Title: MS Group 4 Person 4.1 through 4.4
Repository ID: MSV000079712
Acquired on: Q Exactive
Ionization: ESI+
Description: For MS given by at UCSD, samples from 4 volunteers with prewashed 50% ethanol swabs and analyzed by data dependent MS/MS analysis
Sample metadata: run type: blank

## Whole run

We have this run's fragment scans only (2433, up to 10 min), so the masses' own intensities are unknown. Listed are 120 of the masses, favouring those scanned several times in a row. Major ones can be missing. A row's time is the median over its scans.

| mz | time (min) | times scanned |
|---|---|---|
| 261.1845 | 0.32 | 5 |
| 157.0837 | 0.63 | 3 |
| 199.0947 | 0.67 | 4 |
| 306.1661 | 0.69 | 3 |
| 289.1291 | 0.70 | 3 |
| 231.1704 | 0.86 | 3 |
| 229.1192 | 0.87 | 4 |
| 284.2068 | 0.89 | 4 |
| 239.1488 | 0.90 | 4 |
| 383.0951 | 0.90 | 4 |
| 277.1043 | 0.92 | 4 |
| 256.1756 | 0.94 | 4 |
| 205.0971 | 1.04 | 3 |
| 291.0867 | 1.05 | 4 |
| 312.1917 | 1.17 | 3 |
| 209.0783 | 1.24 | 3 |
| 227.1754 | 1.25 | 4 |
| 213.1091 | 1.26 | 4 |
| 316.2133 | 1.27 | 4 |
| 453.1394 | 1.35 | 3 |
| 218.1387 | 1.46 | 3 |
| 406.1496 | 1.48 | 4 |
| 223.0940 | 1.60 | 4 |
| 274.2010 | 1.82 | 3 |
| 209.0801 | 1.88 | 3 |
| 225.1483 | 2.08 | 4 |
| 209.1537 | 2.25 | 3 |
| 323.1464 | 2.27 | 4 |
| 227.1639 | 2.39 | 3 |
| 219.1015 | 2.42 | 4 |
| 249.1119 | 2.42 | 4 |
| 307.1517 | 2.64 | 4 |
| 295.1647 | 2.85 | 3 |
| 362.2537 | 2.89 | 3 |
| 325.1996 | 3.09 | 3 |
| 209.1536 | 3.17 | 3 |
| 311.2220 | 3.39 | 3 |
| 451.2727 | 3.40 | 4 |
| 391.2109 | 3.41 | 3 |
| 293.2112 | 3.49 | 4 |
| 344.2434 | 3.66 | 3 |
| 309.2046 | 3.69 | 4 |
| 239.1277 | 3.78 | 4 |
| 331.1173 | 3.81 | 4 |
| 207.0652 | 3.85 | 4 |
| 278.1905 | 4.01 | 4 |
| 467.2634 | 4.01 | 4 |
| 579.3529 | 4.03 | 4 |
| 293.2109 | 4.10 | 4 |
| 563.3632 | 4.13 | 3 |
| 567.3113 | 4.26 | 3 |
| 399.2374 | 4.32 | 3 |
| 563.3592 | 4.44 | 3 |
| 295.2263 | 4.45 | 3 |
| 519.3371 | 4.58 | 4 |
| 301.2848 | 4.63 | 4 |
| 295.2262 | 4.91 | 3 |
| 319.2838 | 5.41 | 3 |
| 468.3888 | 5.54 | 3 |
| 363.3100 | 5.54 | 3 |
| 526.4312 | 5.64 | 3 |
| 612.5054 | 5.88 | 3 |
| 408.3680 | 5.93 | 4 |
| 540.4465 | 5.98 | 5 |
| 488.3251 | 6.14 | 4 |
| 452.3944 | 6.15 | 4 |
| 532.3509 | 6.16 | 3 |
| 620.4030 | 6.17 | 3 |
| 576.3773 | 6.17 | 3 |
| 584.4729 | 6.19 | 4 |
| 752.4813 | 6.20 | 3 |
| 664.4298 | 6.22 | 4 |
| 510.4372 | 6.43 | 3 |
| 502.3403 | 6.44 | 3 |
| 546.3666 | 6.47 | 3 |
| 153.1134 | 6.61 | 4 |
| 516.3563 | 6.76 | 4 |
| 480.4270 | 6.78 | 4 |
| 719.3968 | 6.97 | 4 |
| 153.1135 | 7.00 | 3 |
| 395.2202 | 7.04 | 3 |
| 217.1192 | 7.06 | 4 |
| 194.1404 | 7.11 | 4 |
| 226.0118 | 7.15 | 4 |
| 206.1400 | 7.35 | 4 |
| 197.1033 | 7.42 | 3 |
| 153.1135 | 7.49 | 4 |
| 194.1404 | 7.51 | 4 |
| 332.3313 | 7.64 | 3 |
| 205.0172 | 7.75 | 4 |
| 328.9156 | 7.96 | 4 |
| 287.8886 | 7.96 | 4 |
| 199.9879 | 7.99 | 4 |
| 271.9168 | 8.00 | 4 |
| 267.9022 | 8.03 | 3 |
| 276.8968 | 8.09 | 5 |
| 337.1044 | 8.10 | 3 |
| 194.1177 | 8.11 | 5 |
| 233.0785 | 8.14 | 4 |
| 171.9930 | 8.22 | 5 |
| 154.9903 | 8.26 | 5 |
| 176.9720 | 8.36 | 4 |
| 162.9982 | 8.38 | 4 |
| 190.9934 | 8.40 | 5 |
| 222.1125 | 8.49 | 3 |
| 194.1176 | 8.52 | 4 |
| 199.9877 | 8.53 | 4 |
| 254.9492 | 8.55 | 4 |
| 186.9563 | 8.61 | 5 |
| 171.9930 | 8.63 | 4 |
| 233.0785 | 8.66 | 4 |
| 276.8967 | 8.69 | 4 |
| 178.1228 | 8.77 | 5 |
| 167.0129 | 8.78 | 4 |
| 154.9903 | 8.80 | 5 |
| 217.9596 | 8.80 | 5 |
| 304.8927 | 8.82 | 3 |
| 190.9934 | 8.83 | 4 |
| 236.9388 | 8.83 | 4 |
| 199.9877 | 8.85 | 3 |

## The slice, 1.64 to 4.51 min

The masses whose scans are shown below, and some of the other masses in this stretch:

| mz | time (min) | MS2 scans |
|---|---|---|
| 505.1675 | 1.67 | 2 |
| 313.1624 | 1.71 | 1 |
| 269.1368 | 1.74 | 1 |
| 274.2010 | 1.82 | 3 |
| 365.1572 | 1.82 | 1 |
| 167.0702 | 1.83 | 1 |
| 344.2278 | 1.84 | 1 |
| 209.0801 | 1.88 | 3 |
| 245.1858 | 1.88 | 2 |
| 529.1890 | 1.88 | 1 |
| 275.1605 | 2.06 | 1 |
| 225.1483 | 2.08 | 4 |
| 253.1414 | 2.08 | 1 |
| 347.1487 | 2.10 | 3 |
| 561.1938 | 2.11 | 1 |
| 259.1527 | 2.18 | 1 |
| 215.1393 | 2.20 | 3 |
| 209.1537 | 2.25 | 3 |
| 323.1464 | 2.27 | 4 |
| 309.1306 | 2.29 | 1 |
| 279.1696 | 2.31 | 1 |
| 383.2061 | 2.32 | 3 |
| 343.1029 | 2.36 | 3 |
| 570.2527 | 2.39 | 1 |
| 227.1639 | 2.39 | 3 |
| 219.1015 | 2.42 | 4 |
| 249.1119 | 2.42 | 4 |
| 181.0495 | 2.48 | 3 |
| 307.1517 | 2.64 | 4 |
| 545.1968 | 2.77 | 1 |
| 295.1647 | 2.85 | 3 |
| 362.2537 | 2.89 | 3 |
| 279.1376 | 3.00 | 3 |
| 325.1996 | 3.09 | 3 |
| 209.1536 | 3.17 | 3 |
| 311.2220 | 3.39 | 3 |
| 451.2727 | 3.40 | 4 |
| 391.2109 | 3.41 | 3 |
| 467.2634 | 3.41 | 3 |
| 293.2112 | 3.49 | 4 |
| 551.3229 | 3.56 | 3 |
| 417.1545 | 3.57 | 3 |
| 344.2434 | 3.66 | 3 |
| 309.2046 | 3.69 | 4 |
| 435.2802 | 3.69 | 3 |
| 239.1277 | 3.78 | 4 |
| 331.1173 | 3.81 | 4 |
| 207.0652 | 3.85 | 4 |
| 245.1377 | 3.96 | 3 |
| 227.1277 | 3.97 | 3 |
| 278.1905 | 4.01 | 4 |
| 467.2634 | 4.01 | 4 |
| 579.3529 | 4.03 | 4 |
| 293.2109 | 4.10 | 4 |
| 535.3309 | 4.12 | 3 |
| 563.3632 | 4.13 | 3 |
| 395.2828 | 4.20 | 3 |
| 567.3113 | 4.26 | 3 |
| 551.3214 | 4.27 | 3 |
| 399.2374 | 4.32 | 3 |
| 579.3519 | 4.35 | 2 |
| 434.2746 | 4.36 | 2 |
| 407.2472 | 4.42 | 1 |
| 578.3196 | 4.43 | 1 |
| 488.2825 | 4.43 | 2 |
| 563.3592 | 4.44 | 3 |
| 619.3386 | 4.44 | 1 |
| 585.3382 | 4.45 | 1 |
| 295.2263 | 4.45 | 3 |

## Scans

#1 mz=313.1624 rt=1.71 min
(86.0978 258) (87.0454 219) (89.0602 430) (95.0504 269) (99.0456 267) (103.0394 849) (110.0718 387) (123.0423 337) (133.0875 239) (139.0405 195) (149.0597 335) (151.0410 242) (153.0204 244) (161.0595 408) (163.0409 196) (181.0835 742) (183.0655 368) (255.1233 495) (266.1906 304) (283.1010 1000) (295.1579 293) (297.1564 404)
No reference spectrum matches. No formula scored well. Low-mass fragments fit 103.0394 C4H7O3+, 89.0602 C4H9O2+. Commonly read as 89.0602 (polyethylene glycol unit), though other structures fit.

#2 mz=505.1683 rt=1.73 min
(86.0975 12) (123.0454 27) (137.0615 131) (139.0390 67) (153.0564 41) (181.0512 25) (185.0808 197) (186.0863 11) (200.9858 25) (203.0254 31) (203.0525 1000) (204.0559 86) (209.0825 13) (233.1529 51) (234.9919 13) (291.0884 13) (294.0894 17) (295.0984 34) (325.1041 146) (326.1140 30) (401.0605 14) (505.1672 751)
[M+Na]+ of C23H30O11; a weak lead is Hovetrichoside A, COc1cc(C(CO)C(OC2OC(CO)C(O)C(O)C2O)c2ccc(O)c(OC)c2)ccc1O or something close to it. Likely class: Stilbenes.
Peak assignments:
  139.0390 C7H7O3+
  185.0808 C9H13O4+
  203.0525 C6H12NaO6+
  233.1529 C15H21O2+
  325.1041 C17H18NaO5+
  505.1672 C23H30NaO11+ (precursor)

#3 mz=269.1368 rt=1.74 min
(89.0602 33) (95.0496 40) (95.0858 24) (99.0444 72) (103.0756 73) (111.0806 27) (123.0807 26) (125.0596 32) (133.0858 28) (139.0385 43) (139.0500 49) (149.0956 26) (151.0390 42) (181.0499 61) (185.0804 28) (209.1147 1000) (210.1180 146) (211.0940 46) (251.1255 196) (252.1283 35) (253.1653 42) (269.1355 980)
Tentative composition C12H22NaO5+. Another ion of the same compound would help confirm this.
Peak assignments:
  99.0444 C5H7O2+
  103.0756 C5H11O2+
  139.0385 C7H7O3+
  209.1147 C10H18NaO3+ loss of C2H4O2
  211.0940 C9H16NaO4+ loss of C3H6O
  251.1255 C12H20NaO4+ loss of H2O
  269.1355 C12H22NaO5+ (precursor)

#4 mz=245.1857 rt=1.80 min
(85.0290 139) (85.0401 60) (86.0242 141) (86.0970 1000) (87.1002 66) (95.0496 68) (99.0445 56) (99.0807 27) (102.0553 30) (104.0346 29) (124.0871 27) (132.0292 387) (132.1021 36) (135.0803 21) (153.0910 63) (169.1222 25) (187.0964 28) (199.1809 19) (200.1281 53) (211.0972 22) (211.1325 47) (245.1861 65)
[M+H]+ of C12H24N2O3; a weak lead is Leucylleucine, CC(C)CC(N)C(=O)NC(CC(C)C)C(=O)O or something close to it. Likely class: Carboxylic acids and derivatives.
Peak assignments:
  85.0290 C4H5O2+
  85.0401 C3H5N2O+
  86.0242 C3H4NO2+
  86.0970 C5H12N+
  95.0496 C6H7O+
  99.0445 C5H7O2+
  153.0910 C9H13O2+
  200.1281 C10H18NO3+ loss of C2H7N
  245.1861 C12H25N2O3+ (precursor)

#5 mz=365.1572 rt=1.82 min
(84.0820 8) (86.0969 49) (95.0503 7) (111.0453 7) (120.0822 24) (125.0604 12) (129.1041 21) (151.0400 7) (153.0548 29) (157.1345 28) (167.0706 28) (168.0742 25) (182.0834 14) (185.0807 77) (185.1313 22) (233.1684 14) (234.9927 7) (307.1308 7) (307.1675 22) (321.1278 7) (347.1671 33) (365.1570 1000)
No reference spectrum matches. No formula scored well. Low-mass fragments fit 157.1345 C8H17N2O+, 153.0548 C8H9O3+, 125.0604 C7H9O2+, 86.0969 C5H12N+. Commonly read as 86.0969 (leucine or isoleucine immonium), though other structures fit.

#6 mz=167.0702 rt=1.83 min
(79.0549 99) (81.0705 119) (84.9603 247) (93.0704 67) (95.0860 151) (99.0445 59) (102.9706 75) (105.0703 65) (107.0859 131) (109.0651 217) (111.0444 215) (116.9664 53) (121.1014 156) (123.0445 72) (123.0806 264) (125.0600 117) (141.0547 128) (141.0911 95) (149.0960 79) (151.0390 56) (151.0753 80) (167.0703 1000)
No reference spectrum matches. No formula scored well. Precursor loses C2H2O to 125.0600, CO2 to 123.0806, C2H2O3 to 93.0704, C3H2O3 to 81.0705. Low-mass fragments fit 125.0600 C7H9O2+, 123.0806 C8H11O+, 123.0445 C7H7O2+, 111.0444 C6H7O2+, 109.0651 C7H9O+, 107.0859 C8H11+, 105.0703 C8H9+, 99.0445 C5H7O2+, 95.0860 C7H11+, 93.0704 C7H9+, 81.0705 C6H9+, 79.0549 C6H7+.

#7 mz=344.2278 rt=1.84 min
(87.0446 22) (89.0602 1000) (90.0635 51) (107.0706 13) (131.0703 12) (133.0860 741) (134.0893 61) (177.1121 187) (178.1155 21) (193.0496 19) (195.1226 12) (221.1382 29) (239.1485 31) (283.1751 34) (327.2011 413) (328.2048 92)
C14H30O8, seen as [M+NH4]+; assigned to heptaethylene glycol, OCCOCCOCCOCCOCCOCCOCCO. Likely class: Organooxygen compounds.
Peak assignments:
  89.0602 C4H9O2+ (piece *CCOCCO)
  133.0860 C6H13O3+ (piece *CCOCCOCCO)
  177.1121 C8H17O4+ (piece *CCOCCOCCOCCO)
  327.2011 C14H31O8+ loss of NH3
Ranked candidates for C14H30O8 [M+NH4]+:
  heptaethylene glycol, OCCOCCOCCOCCOCCOCCOCCO, p=96%
  not listed, p=4%

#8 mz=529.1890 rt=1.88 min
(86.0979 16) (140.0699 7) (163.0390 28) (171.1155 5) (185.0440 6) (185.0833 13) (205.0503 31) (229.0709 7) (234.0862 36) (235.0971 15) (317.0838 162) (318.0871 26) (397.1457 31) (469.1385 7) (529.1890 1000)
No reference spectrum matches. No formula scored well. Precursor loses C5H8O4 to 397.1457.

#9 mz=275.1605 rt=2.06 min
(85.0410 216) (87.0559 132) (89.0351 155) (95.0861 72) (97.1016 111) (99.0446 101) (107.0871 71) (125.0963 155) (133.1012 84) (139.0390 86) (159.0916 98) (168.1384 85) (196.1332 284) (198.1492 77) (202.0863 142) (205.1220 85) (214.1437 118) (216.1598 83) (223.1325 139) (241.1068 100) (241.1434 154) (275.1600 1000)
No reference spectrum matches. No formula scored well. Low-mass fragments fit 133.1012 C10H13+, 125.0963 C8H13O+, 99.0446 C5H7O2+, 97.1016 C7H13+, 95.0861 C7H11+, 87.0559 C3H7N2O+.

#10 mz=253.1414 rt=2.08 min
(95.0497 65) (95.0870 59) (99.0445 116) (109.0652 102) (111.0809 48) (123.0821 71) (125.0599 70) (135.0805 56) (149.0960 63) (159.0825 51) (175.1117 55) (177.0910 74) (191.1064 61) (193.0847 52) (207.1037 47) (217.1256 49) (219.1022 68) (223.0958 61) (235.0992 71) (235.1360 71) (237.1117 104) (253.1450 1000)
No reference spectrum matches. No formula scored well. Low-mass fragments fit 111.0809 C7H11O+, 99.0445 C5H7O2+.

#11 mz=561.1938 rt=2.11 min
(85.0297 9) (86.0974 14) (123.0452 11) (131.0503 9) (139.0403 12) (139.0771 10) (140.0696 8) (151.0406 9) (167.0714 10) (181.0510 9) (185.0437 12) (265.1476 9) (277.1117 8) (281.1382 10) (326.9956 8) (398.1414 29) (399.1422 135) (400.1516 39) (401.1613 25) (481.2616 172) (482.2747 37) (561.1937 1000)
Ion C26H34NaO12+, likely [M+Na]+ of C26H34O12; structure open.
Peak assignments:
  167.0714 C9H11O3+
  185.0437 C8H9O5+
  281.1382 C15H21O5+
  326.9956 C10H8NaO11+
  399.1422 C20H24NaO7+
  401.1613 C22H25O7+
  561.1937 C26H34NaO12+ (precursor)

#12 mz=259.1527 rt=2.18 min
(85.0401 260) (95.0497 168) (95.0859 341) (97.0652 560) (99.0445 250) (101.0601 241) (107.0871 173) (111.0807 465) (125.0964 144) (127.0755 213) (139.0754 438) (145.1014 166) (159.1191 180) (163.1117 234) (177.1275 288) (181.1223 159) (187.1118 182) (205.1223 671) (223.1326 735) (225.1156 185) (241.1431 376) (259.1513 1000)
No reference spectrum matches. No formula scored well. Precursor loses H2O to 241.1431, 2 H2O to 223.1326, 3 H2O to 205.1223. Low-mass fragments fit 145.1014 C11H13+, 127.0755 C7H11O2+, 125.0964 C8H13O+, 111.0807 C7H11O+, 101.0601 C5H9O2+, 99.0445 C5H7O2+, 97.0652 C6H9O+, 95.0859 C7H11+, 95.0497 C6H7O+, 85.0401 C3H5N2O+.

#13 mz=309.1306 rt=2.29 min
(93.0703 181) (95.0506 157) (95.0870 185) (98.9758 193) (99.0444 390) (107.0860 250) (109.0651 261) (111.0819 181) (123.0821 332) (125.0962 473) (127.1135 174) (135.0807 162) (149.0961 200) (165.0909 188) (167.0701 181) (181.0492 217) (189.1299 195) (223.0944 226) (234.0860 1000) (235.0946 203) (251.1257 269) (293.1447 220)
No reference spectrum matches. No formula scored well. Low-mass fragments fit 135.0807 C9H11O+, 125.0962 C8H13O+, 109.0651 C7H9O+, 107.0860 C8H11+, 99.0444 C5H7O2+, 93.0703 C7H9+.

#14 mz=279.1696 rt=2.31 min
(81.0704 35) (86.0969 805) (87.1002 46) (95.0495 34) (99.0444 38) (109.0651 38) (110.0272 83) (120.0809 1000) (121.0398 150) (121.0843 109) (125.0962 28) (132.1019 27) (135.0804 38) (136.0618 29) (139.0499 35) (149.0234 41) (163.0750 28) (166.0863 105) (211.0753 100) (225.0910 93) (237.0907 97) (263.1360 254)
[M+H]+ of C15H22N2O3; a weak lead is H-Ile-Phe, CCC(C)C(N)C(=O)NC(Cc1ccccc1)C(=O)O or something close to it. Likely class: Carboxylic acids and derivatives.
Peak assignments:
  86.0969 C5H12N+
  120.0809 C8H10N+
  121.0398 C6H5N2O+
  149.0234 C8H5O3+
  166.0863 C9H12NO2+

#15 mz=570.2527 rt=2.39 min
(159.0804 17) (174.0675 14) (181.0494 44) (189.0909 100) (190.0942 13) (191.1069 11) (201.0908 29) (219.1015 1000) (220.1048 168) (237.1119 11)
[M+NH4]+ of C27H36O12; a weak lead is 5'-Methoxyisolariciresinol 3alpha-O-beta-glucopyranoside, COc1cc2c(cc1O)C(c1cc(OC)c(O)c(OC)c1)C(COC1OC(CO)C(O)C(O)C1O)C(CO)C2 or something close to it. Likely class: Lignan glycosides.
Peak assignments:
  181.0494 C9H9O4+
  189.0909 C12H13O2+
  219.1015 C13H15O3+
Ranked candidates for C27H36O12 [M+NH4]+:
  5'-Methoxyisolariciresinol 3alpha-O-beta-glucopyranoside, COc1cc2c(cc1O)C(c1cc(OC)c(O)c(OC)c1)C(COC1OC(CO)C(O)C(O)C1O)C(CO)C2, p=18%
  Lyoniside, COc1cc(C2c3c(cc(OC)c(O)c3OC)CC(CO)C2COC2OCC(O)C(O)C2O)cc(OC)c1O, p=13%
  not listed, p=69%

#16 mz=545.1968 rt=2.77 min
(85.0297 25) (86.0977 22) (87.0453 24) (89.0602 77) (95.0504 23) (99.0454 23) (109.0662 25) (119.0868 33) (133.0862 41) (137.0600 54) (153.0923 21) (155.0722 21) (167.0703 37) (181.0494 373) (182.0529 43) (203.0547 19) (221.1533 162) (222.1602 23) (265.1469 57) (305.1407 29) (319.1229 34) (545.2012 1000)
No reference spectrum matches. No formula scored well. Low-mass fragments fit 133.0862 C6H13O3+, 89.0602 C4H9O2+. Commonly read as 89.0602 (polyethylene glycol unit), though other structures fit.

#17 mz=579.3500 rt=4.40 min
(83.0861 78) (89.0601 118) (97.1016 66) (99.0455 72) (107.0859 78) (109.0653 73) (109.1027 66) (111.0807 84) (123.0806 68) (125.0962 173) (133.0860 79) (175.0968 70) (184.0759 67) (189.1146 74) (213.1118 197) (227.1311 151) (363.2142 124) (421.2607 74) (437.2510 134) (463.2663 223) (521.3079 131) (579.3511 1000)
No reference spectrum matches. No formula scored well. Low-mass fragments fit 133.0860 C6H13O3+, 125.0962 C8H13O+, 123.0806 C8H11O+, 111.0807 C7H11O+, 109.0653 C7H9O+, 107.0859 C8H11+, 97.1016 C7H13+, 89.0601 C4H9O2+, 83.0861 C6H11+. Commonly read as 133.0860 (polyethylene glycol unit), 89.0601 (polyethylene glycol unit), though other structures fit.

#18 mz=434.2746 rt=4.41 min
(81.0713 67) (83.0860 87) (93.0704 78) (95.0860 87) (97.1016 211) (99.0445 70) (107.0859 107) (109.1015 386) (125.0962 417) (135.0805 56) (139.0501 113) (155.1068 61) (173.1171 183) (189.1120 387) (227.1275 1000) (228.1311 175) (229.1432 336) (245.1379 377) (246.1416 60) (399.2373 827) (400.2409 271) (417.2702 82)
Ion C21H40NO8+, likely [M+NH4]+ of C21H36O8; structure open.
Peak assignments:
  83.0860 C6H11+
  93.0704 C7H9+
  95.0860 C7H11+
  97.1016 C7H13+
  99.0445 C5H7O2+
  107.0859 C8H11+
  109.1015 C8H13+
  125.0962 C8H13O+
  135.0805 C9H11O+
  155.1068 C9H15O2+
  173.1171 C9H17O3+
  189.1120 C9H17O4+
  227.1275 C12H19O4+
  229.1432 C12H21O4+
  245.1379 C12H21O5+
  399.2373 C21H35O7+ loss of H2O + NH3

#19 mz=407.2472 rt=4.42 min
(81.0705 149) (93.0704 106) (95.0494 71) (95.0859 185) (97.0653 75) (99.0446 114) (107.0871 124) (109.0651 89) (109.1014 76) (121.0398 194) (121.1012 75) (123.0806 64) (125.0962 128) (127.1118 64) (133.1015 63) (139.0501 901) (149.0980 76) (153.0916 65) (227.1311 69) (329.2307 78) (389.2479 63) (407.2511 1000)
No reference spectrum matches. No formula scored well. Low-mass fragments fit 153.0916 C9H13O2+, 139.0501 C6H7N2O2+, 133.1015 C10H13+, 127.1118 C8H15O+, 125.0962 C8H13O+, 123.0806 C8H11O+, 121.1012 C9H13+, 109.1014 C8H13+, 109.0651 C7H9O+, 99.0446 C5H7O2+, 97.0653 C6H9O+, 95.0859 C7H11+, 95.0494 C6H7O+, 93.0704 C7H9+, 81.0705 C6H9+.

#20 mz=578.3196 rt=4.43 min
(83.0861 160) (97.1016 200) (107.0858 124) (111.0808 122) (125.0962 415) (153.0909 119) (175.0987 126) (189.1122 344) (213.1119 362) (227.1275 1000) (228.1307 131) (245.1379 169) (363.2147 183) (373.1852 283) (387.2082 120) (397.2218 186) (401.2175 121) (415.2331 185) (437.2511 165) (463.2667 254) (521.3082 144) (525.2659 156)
Tentative composition C27H48NO12+.
Peak assignments:
  83.0861 C6H11+
  97.1016 C7H13+
  107.0858 C8H11+
  111.0808 C7H11O+
  125.0962 C8H13O+
  153.0909 C9H13O2+
  175.0987 C11H13NO+•
  189.1122 C9H17O4+
  213.1119 C11H17O4+
  227.1275 C12H19O4+
  245.1379 C12H21O5+
  373.1852 C18H29O8+
  397.2218 C21H33O7+
  401.2175 C20H33O8+
  415.2331 C21H35O8+

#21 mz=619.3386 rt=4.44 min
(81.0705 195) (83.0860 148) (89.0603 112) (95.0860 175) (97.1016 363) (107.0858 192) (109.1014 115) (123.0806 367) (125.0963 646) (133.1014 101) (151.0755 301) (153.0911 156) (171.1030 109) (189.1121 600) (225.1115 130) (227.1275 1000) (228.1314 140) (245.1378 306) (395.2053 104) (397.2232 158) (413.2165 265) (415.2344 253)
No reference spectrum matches. No formula scored well. Low-mass fragments fit 133.1014 C10H13+, 125.0963 C8H13O+, 123.0806 C8H11O+, 109.1014 C8H13+, 107.0858 C8H11+, 97.1016 C7H13+, 95.0860 C7H11+, 89.0603 C4H9O2+, 83.0860 C6H11+, 81.0705 C6H9+.

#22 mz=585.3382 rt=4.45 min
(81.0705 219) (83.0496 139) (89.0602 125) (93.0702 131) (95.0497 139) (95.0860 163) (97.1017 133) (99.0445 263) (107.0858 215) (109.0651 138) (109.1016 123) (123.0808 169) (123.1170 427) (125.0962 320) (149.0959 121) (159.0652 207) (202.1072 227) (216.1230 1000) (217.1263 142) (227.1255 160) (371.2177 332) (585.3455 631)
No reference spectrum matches. Ranked ion formulas (unconfirmed): C29H49N2O10+, score 0.37. Low-mass fragments fit 125.0962 C8H13O+, 123.1170 C9H15+, 123.0808 C8H11O+, 109.1016 C8H13+, 109.0651 C7H9O+, 107.0858 C8H11+, 99.0445 C5H7O2+, 97.1017 C7H13+, 95.0860 C7H11+, 95.0497 C6H7O+, 93.0702 C7H9+, 89.0602 C4H9O2+, 83.0496 C5H7O+, 81.0705 C6H9+.

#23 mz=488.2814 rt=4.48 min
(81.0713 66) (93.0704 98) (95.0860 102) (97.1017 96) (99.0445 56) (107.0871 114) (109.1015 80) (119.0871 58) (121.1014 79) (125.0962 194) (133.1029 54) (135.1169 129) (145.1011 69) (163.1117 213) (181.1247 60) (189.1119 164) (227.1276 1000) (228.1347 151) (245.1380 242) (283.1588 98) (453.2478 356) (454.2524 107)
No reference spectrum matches. No formula scored well. Low-mass fragments fit 145.1011 C11H13+, 135.1169 C10H15+, 125.0962 C8H13O+, 121.1014 C9H13+, 109.1015 C8H13+, 99.0445 C5H7O2+, 97.1017 C7H13+, 95.0860 C7H11+, 93.0704 C7H9+.

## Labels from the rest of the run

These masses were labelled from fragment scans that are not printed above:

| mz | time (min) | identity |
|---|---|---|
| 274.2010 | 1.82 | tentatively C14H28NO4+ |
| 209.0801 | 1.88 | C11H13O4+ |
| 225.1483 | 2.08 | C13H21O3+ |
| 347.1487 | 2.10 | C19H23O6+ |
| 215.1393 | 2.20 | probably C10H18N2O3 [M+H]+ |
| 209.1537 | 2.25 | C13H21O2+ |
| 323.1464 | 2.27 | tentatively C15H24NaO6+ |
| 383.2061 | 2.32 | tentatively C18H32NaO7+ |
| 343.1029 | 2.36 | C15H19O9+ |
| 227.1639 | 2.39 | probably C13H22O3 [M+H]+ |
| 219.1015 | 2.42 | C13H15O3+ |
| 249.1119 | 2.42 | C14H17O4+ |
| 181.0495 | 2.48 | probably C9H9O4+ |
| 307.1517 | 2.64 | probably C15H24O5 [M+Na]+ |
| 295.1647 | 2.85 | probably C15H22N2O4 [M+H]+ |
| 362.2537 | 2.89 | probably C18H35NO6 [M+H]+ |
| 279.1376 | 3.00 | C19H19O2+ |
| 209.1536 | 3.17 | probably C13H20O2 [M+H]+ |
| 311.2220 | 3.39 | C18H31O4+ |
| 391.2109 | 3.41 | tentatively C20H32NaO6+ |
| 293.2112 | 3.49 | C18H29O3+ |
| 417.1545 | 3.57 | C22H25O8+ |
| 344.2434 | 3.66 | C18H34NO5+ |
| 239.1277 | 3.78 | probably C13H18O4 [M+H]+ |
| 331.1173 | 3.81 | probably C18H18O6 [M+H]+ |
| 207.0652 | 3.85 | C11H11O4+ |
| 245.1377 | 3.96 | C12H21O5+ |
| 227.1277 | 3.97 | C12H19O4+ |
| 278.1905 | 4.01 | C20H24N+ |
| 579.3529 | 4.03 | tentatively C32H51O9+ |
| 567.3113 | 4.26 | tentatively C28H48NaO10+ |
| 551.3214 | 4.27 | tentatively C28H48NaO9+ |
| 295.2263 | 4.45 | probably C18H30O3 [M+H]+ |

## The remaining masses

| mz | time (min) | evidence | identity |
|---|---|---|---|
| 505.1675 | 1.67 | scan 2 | tentatively Hovetrichoside A or an isomer, C23H30O11 [M+Na]+ |
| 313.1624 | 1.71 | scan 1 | unknown |
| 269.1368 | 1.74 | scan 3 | tentatively C12H22NaO5+ |
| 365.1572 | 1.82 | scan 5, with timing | probably [M+K]+ of the molecule that gives 344.2278 (heptaethylene glycol), usually a lab contaminant |
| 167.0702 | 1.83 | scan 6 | unknown |
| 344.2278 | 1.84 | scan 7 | heptaethylene glycol, C14H30O8 [M+NH4]+, usually a lab contaminant |
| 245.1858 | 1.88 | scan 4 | tentatively Leucylleucine or an isomer, C12H24N2O3 [M+H]+ |
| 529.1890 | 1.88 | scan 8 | unknown |
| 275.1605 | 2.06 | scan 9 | unknown |
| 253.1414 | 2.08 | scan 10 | unknown |
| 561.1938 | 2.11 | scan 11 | probably C26H34O12 [M+Na]+ |
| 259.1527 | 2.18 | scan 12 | unknown |
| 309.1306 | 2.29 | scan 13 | unknown |
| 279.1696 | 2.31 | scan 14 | tentatively H-Ile-Phe or an isomer, C15H22N2O3 [M+H]+ |
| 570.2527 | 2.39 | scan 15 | tentatively 5'-Methoxyisolariciresinol 3alpha-O-beta-glucopyranoside or an isomer, C27H36O12 [M+NH4]+ |
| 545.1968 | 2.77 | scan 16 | unknown |
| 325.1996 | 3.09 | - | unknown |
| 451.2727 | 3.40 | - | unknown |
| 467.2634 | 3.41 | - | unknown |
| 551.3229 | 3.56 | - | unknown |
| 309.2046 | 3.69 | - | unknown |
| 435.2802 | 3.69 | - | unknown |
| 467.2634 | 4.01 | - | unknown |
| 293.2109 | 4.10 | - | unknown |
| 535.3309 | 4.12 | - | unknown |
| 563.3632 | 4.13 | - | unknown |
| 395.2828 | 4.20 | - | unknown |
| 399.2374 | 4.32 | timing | probably [M+H-H2O]+ of the molecule that gives 434.2746 (C21H36O8) |
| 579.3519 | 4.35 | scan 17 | unknown |
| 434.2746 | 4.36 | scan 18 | probably C21H36O8 [M+NH4]+ |
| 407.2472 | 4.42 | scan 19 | unknown |
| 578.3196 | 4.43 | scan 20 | tentatively C27H48NO12+ |
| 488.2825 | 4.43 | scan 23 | unknown |
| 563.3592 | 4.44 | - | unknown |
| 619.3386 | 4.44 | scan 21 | unknown |
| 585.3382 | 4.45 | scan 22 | unknown |

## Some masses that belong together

- At 1.84 min, 2 masses probably come from one molecule, heptaethylene glycol (C14H30O8), usually a lab contaminant: 344.2278 [M+NH4]+ and 365.1572 [M+K]+.
- At 4.36 min, 2 masses probably come from one molecule, C21H36O8: 434.2746 [M+NH4]+ and 399.2374 [M+H-H2O]+.